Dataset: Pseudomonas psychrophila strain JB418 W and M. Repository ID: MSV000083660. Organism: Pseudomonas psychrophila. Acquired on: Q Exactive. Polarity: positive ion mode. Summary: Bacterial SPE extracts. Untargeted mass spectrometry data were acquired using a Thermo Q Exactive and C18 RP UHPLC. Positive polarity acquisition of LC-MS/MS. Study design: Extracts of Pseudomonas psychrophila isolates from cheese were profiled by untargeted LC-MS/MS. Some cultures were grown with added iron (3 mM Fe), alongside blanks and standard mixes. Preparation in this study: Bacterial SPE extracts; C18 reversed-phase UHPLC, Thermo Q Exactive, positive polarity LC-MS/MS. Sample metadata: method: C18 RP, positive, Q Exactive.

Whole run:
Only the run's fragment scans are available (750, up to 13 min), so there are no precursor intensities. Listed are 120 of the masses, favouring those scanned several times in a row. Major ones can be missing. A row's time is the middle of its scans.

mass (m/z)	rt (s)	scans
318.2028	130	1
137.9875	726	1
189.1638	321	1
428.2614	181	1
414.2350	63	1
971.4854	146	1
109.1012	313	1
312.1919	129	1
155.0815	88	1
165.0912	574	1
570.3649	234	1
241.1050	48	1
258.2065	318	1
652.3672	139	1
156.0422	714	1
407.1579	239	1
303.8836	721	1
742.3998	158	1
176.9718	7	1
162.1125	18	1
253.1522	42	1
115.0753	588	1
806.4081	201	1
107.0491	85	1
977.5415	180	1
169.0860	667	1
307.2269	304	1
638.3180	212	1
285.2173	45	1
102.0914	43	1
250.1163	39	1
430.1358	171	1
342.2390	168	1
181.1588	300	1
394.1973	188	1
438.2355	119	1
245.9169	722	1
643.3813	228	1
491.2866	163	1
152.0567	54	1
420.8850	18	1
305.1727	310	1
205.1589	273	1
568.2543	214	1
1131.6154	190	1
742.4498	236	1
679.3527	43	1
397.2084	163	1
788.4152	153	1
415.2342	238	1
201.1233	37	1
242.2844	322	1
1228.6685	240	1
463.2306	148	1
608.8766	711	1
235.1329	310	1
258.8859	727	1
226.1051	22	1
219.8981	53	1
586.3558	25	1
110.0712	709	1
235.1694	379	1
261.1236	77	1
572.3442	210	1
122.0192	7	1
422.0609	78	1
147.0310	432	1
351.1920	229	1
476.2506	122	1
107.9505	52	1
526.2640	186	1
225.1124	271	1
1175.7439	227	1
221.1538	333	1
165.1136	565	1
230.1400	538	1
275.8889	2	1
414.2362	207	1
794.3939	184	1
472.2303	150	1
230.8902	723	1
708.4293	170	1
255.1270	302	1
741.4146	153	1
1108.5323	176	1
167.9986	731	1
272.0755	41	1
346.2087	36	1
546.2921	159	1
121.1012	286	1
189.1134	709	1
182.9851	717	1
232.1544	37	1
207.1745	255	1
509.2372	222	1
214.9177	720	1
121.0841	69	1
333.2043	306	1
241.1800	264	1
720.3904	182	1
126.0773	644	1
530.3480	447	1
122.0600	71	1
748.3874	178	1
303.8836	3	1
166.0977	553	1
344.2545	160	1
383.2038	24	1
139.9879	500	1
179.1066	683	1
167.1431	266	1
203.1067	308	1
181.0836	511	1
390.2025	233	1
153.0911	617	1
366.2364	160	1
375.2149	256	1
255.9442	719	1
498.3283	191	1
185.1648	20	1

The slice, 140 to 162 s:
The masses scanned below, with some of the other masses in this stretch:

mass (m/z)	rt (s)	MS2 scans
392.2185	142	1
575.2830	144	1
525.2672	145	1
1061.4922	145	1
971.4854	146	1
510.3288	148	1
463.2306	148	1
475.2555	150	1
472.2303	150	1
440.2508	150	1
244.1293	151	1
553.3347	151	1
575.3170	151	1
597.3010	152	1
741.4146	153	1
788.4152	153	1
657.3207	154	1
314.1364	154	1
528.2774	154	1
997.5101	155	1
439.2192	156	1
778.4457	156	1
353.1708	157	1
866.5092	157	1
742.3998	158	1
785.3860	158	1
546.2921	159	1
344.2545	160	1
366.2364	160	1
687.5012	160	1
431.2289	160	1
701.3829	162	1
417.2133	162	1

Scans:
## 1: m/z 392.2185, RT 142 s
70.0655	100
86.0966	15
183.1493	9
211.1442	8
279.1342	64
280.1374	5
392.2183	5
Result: Peaks explained: 279.1342 C14H19N2O4+, 70.0655 C4H8N+. [M+H]+ of C20H29N3O5; a weak lead is Ile-Pro-Tyr, CCC(C)C(N)C(=O)N1CCCC1C(=O)NC(Cc1ccc(O)cc1)C(=O)O or something close to it. Estimated probability 0.53. Class: Carboxylic acids and derivatives.
Possible structures for C20H29N3O5 [M+H]+ (probability):
  Ile-Pro-Tyr, CCC(C)C(N)C(=O)N1CCCC1C(=O)NC(Cc1ccc(O)cc1)C(=O)O (0.29)
  Leu-Pro-Tyr, CC(C)CC(N)C(=O)N1CCCC1C(=O)NC(Cc1ccc(O)cc1)C(=O)O (0.15)
  not listed (0.56)

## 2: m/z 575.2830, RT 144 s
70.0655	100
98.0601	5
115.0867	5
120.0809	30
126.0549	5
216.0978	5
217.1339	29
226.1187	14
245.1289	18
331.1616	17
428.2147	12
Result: Peaks explained: 120.0809 C8H10N+, 70.0655 C4H8N+. [M+H]+ of C27H38N6O8; a weak lead is NC(=O)CCC(NC(=O)C1CCCN1C(=O)C1CCCN1C(=O)C(N)Cc1ccccc1)C(=O)NC(CO)C(=O)O or something close to it. Estimated probability 0.53. Class: Polypeptides.
Possible structures for C27H38N6O8 [M+H]+ (probability):
  NC(=O)CCC(NC(=O)C1CCCN1C(=O)C1CCCN1C(=O)C(N)Cc1ccccc1)C(=O)NC(CO)C(=O)O (0.43)
  not listed (0.57)

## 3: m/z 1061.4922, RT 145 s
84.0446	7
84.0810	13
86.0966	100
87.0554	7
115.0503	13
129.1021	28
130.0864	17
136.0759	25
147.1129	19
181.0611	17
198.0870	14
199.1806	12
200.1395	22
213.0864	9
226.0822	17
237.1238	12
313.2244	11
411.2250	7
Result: Low-mass fragments fit 147.1129 C6H15N2O2+, 136.0759 C8H10NO+, 130.0864 C6H12NO2+, 129.1021 C6H13N2O+, 86.0966 C5H12N+. Often a marker: 136.0759 (tyrosine immonium), 86.0966 (leucine or isoleucine immonium); isomers are possible.

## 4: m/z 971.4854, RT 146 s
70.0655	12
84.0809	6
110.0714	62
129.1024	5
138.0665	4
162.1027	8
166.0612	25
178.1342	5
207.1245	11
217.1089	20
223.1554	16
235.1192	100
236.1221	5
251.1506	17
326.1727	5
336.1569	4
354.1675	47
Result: Peaks explained: 235.1192 C11H15N4O2+, 110.0714 C5H8N3+. Ion formula probably C46H63N14O10+. Estimated probability 0.51.

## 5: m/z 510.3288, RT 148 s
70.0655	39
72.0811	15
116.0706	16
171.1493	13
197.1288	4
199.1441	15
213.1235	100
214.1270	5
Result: [M+H]+ of C25H43N5O6; a weak lead is CC(C)C(N)C(=O)NC(C(=O)NC(C(=O)N1CCCC1C(=O)N1CCCC1C(=O)O)C(C)C)C(C)C or something close to it. Estimated probability 0.66. Class: Polypeptides.

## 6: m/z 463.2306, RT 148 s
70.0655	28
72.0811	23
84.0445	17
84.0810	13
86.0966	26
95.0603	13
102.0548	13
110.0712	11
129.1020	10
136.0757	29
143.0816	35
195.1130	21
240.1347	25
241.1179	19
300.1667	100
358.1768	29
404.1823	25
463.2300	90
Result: Likely formula C21H30N6O6 ([M+H]+, ion C21H31N6O6+). Estimated probability 0.73.

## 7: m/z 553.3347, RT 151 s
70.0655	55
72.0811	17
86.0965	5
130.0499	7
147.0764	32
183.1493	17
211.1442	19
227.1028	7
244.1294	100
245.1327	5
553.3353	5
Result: [M+H]+ of C26H44N6O7; a weak lead is CC(C)CC(N)C(=O)N1CCCC1C(=O)NC(C(=O)N1CCCC1C(=O)NC(CCC(N)=O)C(=O)O)C(C)C or something close to it. Estimated probability 0.55.

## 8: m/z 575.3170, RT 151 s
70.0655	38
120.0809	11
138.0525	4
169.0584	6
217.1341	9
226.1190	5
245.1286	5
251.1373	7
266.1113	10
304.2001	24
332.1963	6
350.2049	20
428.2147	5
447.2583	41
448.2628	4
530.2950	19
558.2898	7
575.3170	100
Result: Appears at about the same time as scan 7, and the two masses fit one molecule, C26H44N6O7, as [M+H]+ there and [M+Na]+ here. Mass differences fit NH3 to 558.2898, CH3NO to 530.2950. [M+Na]+ of C26H44N6O7; a weak lead is CC(C)CC(N)C(=O)N1CCCC1C(=O)NC(C(=O)N1CCCC1C(=O)NC(CCC(N)=O)C(=O)O)C(C)C or something close to it. Estimated probability 0.51.
Possible structures for C26H44N6O7 [M+Na]+ (probability):
  CC(C)CC(N)C(=O)N1CCCC1C(=O)NC(C(=O)N1CCCC1C(=O)NC(CCC(N)=O)C(=O)O)C(C)C (0.30)
  CCC(C)C(N)C(=O)N1CCCC1C(=O)NC(C(=O)N1CCCC1C(=O)NC(CCC(N)=O)C(=O)O)C(C)C (in silico) (0.05)
  not listed (0.65)

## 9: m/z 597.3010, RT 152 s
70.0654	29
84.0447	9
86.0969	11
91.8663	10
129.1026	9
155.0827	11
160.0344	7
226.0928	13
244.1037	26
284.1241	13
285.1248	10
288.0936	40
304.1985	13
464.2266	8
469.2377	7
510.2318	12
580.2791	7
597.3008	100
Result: Elutes with scan 7, and together they fit one molecule, C26H44N6O7, as [M+H]+ there and [M+2Na-H]+ here. From this scan alone: Low-mass fragments fit 129.1026 C6H13N2O+, 86.0969 C5H12N+, 84.0447 C4H6NO+, 70.0654 C4H8N+. Often a marker: 86.0969 (leucine or isoleucine immonium), 84.0447 (glutamate or glutamine fragment), 70.0654 (proline immonium); isomers are possible.

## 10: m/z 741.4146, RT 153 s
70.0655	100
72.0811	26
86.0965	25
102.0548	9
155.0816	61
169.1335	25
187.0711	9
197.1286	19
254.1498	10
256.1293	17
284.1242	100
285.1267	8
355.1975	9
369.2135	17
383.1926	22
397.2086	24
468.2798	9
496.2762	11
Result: Ion formula probably C33H57N8O11+. Estimated probability 0.59.

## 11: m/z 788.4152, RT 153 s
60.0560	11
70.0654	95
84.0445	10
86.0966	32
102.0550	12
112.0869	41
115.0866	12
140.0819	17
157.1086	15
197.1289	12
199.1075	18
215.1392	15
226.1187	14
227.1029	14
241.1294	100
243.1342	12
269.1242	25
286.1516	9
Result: Assigned ions: 241.1294 C10H17N4O3+, 112.0869 C5H10N3+, 86.0966 C5H12N+, 70.0654 C4H8N+. Ion formula probably C33H58N9O13+. Estimated probability 0.82. Class: Polypeptides.

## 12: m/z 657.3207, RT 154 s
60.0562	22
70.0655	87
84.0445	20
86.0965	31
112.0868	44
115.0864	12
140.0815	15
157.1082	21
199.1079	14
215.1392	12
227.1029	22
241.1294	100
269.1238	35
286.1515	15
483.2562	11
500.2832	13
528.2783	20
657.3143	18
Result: Mass differences fit C5H7NO3 to 528.2783. Low-mass fragments fit 157.1082 C6H13N4O+, 112.0868 C5H10N3+, 86.0965 C5H12N+, 84.0445 C4H6NO+, 70.0655 C4H8N+. Often a marker: 86.0965 (leucine or isoleucine immonium), 84.0445 (glutamate or glutamine fragment), 70.0655 (proline immonium); isomers are possible.

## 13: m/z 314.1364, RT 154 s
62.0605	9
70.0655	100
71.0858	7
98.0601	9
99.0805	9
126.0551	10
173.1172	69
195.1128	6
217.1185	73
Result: Ion formula probably C13H25KNO5+. This ion alone may not settle the call. Estimated probability 0.72.

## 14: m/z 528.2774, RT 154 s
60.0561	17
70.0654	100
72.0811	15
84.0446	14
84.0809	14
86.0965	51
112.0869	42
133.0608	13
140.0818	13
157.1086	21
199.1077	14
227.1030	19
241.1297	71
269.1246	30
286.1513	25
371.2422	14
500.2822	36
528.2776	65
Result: Mass differences fit CO to 500.2822. Ion formula probably C22H38N7O8+. Estimated probability 0.53.

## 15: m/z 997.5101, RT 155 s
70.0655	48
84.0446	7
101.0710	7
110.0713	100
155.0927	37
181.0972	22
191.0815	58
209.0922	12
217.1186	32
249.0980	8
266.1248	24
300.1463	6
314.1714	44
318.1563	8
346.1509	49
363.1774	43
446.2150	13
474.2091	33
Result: Likely formula C46H68N12O13 ([M+H]+, ion C46H69N12O13+). Estimated probability 0.76.

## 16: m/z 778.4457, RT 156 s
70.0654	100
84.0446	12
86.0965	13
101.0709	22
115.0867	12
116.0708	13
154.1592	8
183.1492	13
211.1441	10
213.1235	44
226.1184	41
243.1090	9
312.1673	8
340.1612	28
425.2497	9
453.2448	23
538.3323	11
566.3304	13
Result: Fragment formulas: 213.1235 C10H17N2O3+, 70.0654 C4H8N+. [M+H]+ of C36H59N9O10; a weak lead is CCC(C)C(NC(=O)C(CC(N)=O)NC(=O)C(CCC(N)=O)NC(=O)C1CCCN1C(=O)C(N)CC(C)C)C(=O)N1CCCC1C(=O)N1CCCC1C(=O)O or something close to it. Estimated probability 0.52. Class: Polypeptides.
Possible structures for C36H59N9O10 [M+H]+ (probability):
  CCC(C)C(NC(=O)C(CC(N)=O)NC(=O)C(CCC(N)=O)NC(=O)C1CCCN1C(=O)C(N)CC(C)C)C(=O)N1CCCC1C(=O)N1CCCC1C(=O)O (0.17)
  not listed (0.83)

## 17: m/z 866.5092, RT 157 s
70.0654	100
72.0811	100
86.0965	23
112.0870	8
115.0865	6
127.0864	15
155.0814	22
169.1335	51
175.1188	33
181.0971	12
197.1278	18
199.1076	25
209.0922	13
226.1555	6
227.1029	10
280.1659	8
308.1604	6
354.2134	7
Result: The ion is C39H68N11O11+. Estimated probability 0.94. Class: Polypeptides.

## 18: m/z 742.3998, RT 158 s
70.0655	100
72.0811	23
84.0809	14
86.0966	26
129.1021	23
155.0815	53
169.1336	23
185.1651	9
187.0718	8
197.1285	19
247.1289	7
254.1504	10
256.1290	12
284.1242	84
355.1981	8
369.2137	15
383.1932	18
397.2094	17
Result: [M+H]+ of C33H55N7O12; a weak lead is CCC(C)C(NC(=O)C(CCC(=O)O)NC(=O)CNC(=O)C1CCCN1C(=O)C(N)C(C)C)C(=O)NC(C(=O)NC(CCC(=O)O)C(=O)O)C(C)C or something close to it. Estimated probability 0.51.
Possible structures for C33H55N7O12 [M+H]+ (probability):
  CCC(C)C(NC(=O)C(CCC(=O)O)NC(=O)CNC(=O)C1CCCN1C(=O)C(N)C(C)C)C(=O)NC(C(=O)NC(CCC(=O)O)C(=O)O)C(C)C (0.43)
  CC(C)CC(NC(=O)C(CCC(=O)O)NC(=O)CNC(=O)C1CCCN1C(=O)C(N)C(C)C)C(=O)NC(C(=O)NC(CCC(=O)O)C(=O)O)C(C)C (in silico) (0.03)
  not listed (0.54)

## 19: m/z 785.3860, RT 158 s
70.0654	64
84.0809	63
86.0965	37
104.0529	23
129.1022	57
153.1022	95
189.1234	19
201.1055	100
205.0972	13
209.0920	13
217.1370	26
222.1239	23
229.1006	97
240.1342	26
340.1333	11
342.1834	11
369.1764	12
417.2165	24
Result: Likely formula C34H56N8O11S ([M+H]+, ion C34H57N8O11S+). Estimated probability 0.94. Class: Polypeptides.

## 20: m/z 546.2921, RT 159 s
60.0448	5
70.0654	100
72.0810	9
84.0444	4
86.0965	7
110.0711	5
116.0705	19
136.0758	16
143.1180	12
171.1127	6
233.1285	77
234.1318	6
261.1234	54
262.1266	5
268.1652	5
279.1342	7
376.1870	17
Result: [M+H]+ of C27H39N5O7; a weak lead is CC(N)C(=O)NC(C(=O)N1CCCC1C(=O)NC(Cc1ccc(O)cc1)C(=O)N1CCCC1C(=O)O)C(C)C or something close to it. Estimated probability 0.57. Class: Polypeptides.

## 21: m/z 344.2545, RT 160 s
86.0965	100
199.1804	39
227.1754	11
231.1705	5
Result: Assigned ions: 199.1804 C11H23N2O+, 86.0965 C5H12N+. Likely formula C17H33N3O4 ([M+H]+, ion C17H34N3O4+). Estimated probability 1.00.
Possible structures for C17H33N3O4 [M+H]+ (probability):
  Ile-Ile-Val, CCC(C)C(N)C(=O)NC(C(=O)NC(C(=O)O)C(C)C)C(C)CC (0.18)
  Leu-Ile-Val, CCC(C)C(NC(=O)C(N)CC(C)C)C(=O)NC(C(=O)O)C(C)C (0.07)
  Ile-Leu-Val, CCC(C)C(N)C(=O)NC(CC(C)C)C(=O)NC(C(=O)O)C(C)C (0.07)
  Leu-Leu-Val, CC(C)CC(N)C(=O)NC(CC(C)C)C(=O)NC(C(=O)O)C(C)C (0.05)
  not listed (0.63)

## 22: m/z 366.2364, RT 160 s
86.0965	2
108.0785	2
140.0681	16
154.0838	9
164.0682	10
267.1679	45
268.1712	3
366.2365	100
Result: Comes out with scan 21, and together they fit one molecule, C17H33N3O4, as [M+H]+ there and [M+Na]+ here. The ion is then C17H33N3NaO4+.

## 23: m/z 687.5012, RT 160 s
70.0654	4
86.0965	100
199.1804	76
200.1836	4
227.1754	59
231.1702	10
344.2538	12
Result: Comes out with scan 21, and together they fit one molecule, C17H33N3O4, as [M+H]+ there and [2M+H]+ here. So this ion is probably C34H67N6O8+.
Possible structures for C17H33N3O4 [2M+H]+ (probability):
  Leu-Leu-Val, CC(C)CC(N)C(=O)NC(CC(C)C)C(=O)NC(C(=O)O)C(C)C (0.10)
  Leu-Ile-Val, CCC(C)C(NC(=O)C(N)CC(C)C)C(=O)NC(C(=O)O)C(C)C (0.03)
  Ile-Leu-Val, CCC(C)C(N)C(=O)NC(CC(C)C)C(=O)NC(C(=O)O)C(C)C (0.03)
  not listed (0.84)

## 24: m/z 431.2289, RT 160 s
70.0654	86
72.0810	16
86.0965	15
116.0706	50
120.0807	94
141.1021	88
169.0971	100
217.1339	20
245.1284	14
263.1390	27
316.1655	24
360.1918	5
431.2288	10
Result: Assigned ions: 263.1390 C14H19N2O3+, 169.0971 C8H13N2O2+, 141.1021 C7H13N2O+, 120.0807 C8H10N+, 116.0706 C5H10NO2+, 70.0654 C4H8N+. Likely formula C22H30N4O5 ([M+H]+, ion C22H31N4O5+). Estimated probability 0.99. Class: Polypeptides.
Possible structures for C22H30N4O5 [M+H]+ (probability):
  CC(N)C(=O)N1CCCC1C(=O)NC(Cc1ccccc1)C(=O)N1CCCC1C(=O)O (in silico) (0.22)
  not listed (0.78)

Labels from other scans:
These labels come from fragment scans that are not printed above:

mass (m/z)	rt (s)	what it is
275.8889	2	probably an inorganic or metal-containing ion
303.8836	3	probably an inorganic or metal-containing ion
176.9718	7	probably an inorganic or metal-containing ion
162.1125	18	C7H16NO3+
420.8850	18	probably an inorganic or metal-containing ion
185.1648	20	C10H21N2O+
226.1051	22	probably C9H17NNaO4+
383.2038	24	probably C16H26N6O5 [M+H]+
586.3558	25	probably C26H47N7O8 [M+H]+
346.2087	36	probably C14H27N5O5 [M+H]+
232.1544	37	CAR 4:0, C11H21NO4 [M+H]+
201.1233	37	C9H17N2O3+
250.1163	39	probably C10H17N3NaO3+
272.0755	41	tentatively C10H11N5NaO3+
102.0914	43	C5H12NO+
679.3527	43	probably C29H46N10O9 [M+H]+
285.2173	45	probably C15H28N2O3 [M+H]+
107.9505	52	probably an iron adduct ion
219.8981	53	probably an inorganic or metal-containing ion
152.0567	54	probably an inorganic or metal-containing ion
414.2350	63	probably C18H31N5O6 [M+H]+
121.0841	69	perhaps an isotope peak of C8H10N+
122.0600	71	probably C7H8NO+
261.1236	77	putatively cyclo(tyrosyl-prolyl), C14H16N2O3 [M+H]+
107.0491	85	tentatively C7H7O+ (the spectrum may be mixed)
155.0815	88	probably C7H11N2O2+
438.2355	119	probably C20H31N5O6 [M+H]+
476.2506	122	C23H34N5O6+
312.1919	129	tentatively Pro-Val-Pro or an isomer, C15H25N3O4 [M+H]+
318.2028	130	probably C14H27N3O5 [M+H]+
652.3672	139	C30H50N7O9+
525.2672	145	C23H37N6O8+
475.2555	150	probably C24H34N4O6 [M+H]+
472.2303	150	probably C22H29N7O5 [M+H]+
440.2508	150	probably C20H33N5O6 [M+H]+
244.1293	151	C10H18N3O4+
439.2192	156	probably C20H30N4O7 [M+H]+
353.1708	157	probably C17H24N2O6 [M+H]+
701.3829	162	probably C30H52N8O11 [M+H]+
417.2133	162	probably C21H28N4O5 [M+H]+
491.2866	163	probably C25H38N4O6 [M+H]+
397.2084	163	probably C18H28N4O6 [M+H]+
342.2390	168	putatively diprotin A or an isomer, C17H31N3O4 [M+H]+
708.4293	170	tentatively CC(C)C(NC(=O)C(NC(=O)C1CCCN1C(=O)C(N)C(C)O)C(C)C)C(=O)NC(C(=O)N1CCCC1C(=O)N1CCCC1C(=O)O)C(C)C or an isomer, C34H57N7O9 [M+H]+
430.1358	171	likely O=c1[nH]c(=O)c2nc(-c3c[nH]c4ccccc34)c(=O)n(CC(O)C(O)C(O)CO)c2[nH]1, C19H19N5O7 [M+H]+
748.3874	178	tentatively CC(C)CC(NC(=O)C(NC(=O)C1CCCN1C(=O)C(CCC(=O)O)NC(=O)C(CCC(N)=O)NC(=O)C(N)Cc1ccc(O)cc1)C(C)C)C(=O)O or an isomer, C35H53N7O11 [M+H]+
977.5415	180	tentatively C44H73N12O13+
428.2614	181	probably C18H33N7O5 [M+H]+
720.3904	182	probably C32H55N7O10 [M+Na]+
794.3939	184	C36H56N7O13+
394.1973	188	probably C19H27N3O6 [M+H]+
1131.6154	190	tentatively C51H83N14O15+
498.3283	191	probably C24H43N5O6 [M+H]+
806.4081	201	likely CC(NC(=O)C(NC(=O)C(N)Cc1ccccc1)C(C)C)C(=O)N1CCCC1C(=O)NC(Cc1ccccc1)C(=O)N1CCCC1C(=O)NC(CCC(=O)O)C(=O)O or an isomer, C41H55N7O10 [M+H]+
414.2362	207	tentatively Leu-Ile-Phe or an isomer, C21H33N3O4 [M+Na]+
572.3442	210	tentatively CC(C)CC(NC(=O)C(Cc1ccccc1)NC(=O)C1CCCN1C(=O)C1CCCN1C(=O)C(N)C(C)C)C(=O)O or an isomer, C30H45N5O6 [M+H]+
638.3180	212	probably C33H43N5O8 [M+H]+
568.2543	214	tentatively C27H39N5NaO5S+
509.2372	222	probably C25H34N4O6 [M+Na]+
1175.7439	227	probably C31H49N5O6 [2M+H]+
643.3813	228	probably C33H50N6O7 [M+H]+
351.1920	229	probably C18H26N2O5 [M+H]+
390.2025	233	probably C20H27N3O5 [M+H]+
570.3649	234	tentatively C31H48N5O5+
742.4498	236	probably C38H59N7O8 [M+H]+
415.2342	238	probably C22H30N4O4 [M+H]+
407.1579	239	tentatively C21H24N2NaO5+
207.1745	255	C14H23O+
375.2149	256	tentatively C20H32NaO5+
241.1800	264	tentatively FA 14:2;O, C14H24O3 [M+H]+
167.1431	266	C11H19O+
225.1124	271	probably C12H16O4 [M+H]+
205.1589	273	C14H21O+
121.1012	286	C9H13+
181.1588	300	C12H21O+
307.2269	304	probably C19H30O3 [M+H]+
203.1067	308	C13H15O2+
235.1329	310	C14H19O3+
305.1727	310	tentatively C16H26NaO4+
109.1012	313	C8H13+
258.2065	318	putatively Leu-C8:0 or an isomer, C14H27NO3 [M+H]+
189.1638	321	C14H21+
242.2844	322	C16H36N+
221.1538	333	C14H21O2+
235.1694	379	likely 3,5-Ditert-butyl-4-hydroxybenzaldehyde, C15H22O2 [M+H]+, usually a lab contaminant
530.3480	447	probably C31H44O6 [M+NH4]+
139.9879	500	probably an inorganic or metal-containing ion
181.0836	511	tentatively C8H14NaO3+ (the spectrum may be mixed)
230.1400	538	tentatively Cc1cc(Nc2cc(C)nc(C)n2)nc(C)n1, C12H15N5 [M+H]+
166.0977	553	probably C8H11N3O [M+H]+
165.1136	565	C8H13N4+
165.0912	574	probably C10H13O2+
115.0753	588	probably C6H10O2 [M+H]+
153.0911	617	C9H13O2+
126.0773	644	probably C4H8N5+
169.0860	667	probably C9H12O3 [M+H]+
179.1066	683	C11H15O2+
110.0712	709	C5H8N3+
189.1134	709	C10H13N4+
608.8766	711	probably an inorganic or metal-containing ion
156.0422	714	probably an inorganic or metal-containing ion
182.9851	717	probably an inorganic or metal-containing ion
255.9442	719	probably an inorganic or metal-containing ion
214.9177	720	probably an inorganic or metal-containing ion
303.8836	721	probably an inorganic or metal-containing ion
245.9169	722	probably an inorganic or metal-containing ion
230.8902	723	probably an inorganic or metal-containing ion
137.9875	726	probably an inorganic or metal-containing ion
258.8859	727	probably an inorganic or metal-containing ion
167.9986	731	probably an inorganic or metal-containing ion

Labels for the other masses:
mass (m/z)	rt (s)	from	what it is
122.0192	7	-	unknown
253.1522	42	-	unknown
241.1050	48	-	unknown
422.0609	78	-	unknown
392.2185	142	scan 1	tentatively Ile-Pro-Tyr or an isomer, C20H29N3O5 [M+H]+
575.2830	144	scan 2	tentatively NC(=O)CCC(NC(=O)C1CCCN1C(=O)C1CCCN1C(=O)C(N)Cc1ccccc1)C(=O)NC(CO)C(=O)O or an isomer, C27H38N6O8 [M+H]+
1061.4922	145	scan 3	unknown
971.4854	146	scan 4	tentatively C46H63N14O10+
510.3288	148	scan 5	tentatively CC(C)C(N)C(=O)NC(C(=O)NC(C(=O)N1CCCC1C(=O)N1CCCC1C(=O)O)C(C)C)C(C)C or an isomer, C25H43N5O6 [M+H]+
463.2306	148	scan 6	probably C21H30N6O6 [M+H]+
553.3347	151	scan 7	tentatively CC(C)CC(N)C(=O)N1CCCC1C(=O)NC(C(=O)N1CCCC1C(=O)NC(CCC(N)=O)C(=O)O)C(C)C or an isomer, C26H44N6O7 [M+H]+
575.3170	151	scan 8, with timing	probably [M+Na]+ of the molecule that gives 553.3347 (C26H44N6O7)
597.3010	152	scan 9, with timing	probably [M+2Na-H]+ of the molecule that gives 553.3347 (C26H44N6O7)
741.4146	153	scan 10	tentatively C33H57N8O11+
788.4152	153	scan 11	tentatively C33H58N9O13+
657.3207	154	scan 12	unknown
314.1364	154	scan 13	tentatively C13H25KNO5+
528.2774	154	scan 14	tentatively C22H38N7O8+
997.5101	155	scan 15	probably C46H68N12O13 [M+H]+
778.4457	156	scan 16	tentatively CCC(C)C(NC(=O)C(CC(N)=O)NC(=O)C(CCC(N)=O)NC(=O)C1CCCN1C(=O)C(N)CC(C)C)C(=O)N1CCCC1C(=O)N1CCCC1C(=O)O or an isomer, C36H59N9O10 [M+H]+
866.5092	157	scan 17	C39H68N11O11+
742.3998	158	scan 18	tentatively CCC(C)C(NC(=O)C(CCC(=O)O)NC(=O)CNC(=O)C1CCCN1C(=O)C(N)C(C)C)C(=O)NC(C(=O)NC(CCC(=O)O)C(=O)O)C(C)C or an isomer, C33H55N7O12 [M+H]+
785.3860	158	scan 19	probably C34H56N8O11S [M+H]+
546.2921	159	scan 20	tentatively CC(N)C(=O)NC(C(=O)N1CCCC1C(=O)NC(Cc1ccc(O)cc1)C(=O)N1CCCC1C(=O)O)C(C)C or an isomer, C27H39N5O7 [M+H]+
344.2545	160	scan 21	probably C17H33N3O4 [M+H]+
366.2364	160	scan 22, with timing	probably [M+Na]+ of the molecule that gives 344.2545 (C17H33N3O4)
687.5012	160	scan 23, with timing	probably [2M+H]+ of the molecule that gives 344.2545 (C17H33N3O4)
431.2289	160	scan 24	probably C22H30N4O5 [M+H]+
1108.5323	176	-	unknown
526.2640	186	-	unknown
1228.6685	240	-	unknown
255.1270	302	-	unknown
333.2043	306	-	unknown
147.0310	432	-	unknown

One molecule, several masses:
- At 151 s, 3 masses probably come from one molecule, tentatively CC(C)CC(N)C(=O)N1CCCC1C(=O)NC(C(=O)N1CCCC1C(=O)NC(CCC(N)=O)C(=O)O)C(C)C or an isomer (C26H44N6O7): 553.3347 [M+H]+, 575.3170 [M+Na]+ and 597.3010 [M+2Na-H]+.
- At 160 s, 3 masses probably come from one molecule, C17H33N3O4: 344.2545 [M+H]+, 366.2364 [M+Na]+ and 687.5012 [2M+H]+.